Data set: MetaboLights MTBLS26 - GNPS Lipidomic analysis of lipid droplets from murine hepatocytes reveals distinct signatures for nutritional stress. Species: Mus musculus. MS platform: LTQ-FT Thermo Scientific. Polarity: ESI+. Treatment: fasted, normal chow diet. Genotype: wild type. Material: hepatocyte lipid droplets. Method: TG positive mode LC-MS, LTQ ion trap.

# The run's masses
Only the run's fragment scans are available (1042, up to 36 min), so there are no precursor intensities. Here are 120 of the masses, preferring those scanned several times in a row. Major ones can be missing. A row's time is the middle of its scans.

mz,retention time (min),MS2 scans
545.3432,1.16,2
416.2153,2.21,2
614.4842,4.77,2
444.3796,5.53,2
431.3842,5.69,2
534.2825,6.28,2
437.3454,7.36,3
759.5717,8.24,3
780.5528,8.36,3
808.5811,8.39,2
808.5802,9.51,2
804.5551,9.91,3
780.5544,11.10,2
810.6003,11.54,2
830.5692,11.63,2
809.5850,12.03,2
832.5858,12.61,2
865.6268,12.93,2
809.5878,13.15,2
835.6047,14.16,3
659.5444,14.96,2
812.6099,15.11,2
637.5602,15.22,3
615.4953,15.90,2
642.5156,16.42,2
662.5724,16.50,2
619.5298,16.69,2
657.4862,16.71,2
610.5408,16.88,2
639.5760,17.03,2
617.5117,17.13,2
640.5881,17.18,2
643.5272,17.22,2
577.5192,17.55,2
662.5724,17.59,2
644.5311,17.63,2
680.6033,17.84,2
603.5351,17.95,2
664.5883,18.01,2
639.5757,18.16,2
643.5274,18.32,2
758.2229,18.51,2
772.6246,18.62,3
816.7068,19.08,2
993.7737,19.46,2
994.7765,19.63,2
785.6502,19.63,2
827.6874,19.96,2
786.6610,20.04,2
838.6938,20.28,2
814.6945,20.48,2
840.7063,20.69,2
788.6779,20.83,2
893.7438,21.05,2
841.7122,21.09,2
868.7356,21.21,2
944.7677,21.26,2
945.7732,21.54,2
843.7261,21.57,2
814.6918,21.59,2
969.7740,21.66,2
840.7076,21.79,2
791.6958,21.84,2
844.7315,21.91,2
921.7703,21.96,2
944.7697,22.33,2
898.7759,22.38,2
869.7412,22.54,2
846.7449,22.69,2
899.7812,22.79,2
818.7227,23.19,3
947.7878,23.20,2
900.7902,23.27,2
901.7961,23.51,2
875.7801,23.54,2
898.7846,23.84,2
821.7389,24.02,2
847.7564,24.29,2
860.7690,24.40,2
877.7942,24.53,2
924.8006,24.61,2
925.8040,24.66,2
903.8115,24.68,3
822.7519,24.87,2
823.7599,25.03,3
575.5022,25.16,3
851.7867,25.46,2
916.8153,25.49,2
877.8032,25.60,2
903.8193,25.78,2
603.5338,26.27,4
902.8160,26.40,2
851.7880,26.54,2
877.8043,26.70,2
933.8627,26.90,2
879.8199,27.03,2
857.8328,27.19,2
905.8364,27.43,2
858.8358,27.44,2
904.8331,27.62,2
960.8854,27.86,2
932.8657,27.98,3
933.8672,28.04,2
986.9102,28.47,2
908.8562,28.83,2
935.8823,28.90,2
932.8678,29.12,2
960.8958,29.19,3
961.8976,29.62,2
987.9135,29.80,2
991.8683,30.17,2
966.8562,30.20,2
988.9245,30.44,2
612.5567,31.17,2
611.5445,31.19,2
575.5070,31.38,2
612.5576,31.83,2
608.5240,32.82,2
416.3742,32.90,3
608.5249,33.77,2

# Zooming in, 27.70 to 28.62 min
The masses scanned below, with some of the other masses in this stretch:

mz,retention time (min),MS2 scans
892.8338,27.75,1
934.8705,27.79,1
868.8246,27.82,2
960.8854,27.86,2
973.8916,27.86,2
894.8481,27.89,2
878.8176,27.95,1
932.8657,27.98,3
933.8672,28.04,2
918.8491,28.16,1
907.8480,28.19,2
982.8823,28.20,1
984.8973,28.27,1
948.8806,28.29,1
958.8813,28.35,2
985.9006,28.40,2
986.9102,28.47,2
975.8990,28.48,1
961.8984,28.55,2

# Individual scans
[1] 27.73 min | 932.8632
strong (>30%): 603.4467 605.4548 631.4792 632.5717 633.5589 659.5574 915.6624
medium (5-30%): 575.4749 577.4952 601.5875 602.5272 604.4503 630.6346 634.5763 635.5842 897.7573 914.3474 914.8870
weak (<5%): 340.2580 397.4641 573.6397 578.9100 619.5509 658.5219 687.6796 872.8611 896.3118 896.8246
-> Ion formula probably C59H114NO6+. Much of the strong signal is not assigned to this ion.

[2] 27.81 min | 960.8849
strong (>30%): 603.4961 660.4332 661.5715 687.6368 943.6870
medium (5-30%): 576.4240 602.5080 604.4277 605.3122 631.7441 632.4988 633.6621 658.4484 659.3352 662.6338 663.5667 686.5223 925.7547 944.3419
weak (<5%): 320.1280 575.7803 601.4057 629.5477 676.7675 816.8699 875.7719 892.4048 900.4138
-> Ion formula probably C61H116NO6+. What was isolated is the M+2 isotope of that ion.

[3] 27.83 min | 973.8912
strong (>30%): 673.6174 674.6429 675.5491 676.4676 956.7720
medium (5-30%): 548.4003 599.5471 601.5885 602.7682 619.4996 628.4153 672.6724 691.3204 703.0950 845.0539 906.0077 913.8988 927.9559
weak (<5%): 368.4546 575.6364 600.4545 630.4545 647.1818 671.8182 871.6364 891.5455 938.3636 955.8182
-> Ion formula probably C61H117N2O6+. This ion alone may not settle the call. Much of the strong signal is not assigned to this ion.

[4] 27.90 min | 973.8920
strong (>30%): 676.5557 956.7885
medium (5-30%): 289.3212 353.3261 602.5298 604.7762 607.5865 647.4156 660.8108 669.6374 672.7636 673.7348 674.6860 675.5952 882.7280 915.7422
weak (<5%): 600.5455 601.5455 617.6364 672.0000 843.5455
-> Ion formula probably C61H117N2O6+. This ion alone may not settle the call. Much of the strong signal is not assigned to this ion.

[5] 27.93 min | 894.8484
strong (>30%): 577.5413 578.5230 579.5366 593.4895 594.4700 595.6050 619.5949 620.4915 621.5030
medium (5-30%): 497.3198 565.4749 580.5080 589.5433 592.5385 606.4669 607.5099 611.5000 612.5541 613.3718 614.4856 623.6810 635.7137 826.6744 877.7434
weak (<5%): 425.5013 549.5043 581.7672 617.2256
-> Ion formula probably C56H112NO6+. Much of the strong signal is not assigned to this ion.

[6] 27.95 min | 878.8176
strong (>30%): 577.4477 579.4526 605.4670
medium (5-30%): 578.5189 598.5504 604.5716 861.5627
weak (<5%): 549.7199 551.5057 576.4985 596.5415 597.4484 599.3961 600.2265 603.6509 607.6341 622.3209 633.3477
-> Ion formula probably C55H108NO6+. Much of the strong signal is not assigned to this ion.

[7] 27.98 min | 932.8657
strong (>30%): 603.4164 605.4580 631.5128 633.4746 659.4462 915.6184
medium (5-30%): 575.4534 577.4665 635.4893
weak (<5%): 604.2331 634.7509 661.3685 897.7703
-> Ion formula probably C59H114NO6+. This scan alone may not settle the call. Much of the strong signal is not assigned to this ion.

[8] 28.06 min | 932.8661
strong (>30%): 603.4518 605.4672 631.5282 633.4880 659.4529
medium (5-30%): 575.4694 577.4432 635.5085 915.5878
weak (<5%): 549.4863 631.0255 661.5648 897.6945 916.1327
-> Ion formula probably C59H114NO6+. Much of the strong signal is not assigned to this ion.

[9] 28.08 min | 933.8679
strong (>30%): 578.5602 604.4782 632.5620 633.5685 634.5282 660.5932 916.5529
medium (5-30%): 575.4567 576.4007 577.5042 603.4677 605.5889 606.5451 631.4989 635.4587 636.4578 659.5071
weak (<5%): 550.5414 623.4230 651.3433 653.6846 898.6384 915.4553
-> Ion formula probably C59H114NO6+. What was isolated is the M+1 isotope of that ion.

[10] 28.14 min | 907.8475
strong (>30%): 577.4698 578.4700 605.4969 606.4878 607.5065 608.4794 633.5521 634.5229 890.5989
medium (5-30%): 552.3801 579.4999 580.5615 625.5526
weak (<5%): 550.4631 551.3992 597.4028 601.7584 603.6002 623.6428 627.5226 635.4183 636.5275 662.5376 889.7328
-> Ion formula probably C57H112NO6+. What was isolated is the M+1 isotope of that ion.

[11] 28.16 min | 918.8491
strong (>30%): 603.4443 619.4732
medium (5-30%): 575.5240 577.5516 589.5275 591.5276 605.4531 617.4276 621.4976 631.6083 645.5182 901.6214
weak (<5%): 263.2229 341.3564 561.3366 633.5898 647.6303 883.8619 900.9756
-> Ion formula probably C58H112NO6+. Much of the strong signal is not assigned to this ion.

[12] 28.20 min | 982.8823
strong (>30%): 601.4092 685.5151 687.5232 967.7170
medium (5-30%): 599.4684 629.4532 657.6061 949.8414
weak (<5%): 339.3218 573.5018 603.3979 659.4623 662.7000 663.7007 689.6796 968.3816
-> Ion formula probably C63H116NO6+. Much of the strong signal is not assigned to this ion.

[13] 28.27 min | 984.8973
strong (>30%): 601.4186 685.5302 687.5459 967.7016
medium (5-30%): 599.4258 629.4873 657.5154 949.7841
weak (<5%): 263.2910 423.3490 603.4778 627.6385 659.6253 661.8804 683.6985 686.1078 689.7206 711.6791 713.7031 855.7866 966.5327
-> Ion formula probably C63H118NO6+. Much of the strong signal is not assigned to this ion.

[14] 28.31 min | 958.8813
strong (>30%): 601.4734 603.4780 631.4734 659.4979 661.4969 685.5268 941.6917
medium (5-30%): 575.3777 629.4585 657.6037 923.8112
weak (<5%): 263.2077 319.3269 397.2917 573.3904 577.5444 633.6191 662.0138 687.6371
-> Ion formula probably C61H116NO6+. Much of the strong signal is not assigned to this ion.

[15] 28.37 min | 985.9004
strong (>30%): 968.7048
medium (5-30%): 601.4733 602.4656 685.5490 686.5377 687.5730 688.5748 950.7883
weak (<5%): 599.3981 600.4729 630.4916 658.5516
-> Ion formula probably C63H118NO6+. What was isolated is the M+1 isotope of that ion.

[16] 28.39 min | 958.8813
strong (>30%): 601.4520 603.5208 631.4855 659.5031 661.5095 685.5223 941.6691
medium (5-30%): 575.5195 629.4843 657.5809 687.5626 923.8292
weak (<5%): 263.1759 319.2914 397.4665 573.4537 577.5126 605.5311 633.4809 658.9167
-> Ion formula probably C61H116NO6+. Much of the strong signal is not assigned to this ion.

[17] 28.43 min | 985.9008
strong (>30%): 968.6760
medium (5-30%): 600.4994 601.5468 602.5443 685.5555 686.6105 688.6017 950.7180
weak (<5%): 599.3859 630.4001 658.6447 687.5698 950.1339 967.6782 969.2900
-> Ion formula probably C63H118NO6+. What was isolated is the M+1 isotope of that ion.

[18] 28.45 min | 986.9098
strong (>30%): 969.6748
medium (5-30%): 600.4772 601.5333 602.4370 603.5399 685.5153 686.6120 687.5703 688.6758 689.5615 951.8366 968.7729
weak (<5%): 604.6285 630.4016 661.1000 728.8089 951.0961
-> Ion formula probably C63H120NO6+. Much of the strong signal is not assigned to this ion.

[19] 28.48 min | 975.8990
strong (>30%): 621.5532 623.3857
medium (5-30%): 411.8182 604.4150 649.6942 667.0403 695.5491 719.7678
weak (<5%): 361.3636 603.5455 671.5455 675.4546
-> Ion formula probably C61H119N2O6+. This ion alone may not settle the call. (p = 0.59).
Fragment ions: 719.7678: C49H99O2+; 649.6942: C43H89N2O+; 621.5532: C38H73N2O4+; 603.5455: C38H71N2O3+

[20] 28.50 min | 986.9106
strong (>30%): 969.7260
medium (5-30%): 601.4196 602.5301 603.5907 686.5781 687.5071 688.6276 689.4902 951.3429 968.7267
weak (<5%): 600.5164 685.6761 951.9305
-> Ion formula probably C63H120NO6+. Much of the strong signal is not assigned to this ion.

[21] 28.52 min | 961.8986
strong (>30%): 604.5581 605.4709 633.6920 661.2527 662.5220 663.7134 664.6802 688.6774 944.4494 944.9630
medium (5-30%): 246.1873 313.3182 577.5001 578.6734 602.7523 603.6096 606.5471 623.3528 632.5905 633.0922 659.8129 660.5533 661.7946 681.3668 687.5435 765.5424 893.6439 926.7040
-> Ion formula probably C61H118NO6+. What was isolated is the M+1 isotope of that ion.

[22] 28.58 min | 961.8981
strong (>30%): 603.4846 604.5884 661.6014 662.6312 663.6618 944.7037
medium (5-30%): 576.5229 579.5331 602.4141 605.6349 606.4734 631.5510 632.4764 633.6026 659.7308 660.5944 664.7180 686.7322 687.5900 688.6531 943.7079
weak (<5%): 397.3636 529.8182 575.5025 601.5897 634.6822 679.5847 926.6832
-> Ion formula probably C61H118NO6+. What was isolated is the M+1 isotope of that ion.

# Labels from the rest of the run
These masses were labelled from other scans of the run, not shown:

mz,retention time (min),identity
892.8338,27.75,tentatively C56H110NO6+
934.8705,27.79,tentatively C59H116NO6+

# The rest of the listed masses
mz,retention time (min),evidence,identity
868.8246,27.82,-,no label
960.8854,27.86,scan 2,perhaps an isotope peak of C61H116NO6+
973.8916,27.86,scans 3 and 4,tentatively C61H117N2O6+ (the spectrum may be mixed)
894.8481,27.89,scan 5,tentatively C56H112NO6+ (the spectrum may be mixed)
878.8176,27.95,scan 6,tentatively C55H108NO6+ (the spectrum may be mixed)
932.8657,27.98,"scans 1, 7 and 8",tentatively C59H114NO6+ (the spectrum may be mixed)
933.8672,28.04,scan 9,perhaps an isotope peak of C59H114NO6+
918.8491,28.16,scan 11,tentatively C58H112NO6+ (the spectrum may be mixed)
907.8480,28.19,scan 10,perhaps an isotope peak of C57H112NO6+
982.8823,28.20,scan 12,tentatively C63H116NO6+ (the spectrum may be mixed)
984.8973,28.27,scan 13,tentatively C63H118NO6+ (the spectrum may be mixed)
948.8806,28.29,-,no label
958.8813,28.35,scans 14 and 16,tentatively C61H116NO6+ (the spectrum may be mixed)
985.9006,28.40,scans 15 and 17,perhaps an isotope peak of C63H118NO6+
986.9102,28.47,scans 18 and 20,tentatively C63H120NO6+ (the spectrum may be mixed)
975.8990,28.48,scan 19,tentatively C61H119N2O6+
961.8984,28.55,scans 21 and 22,perhaps an isotope peak of C61H118NO6+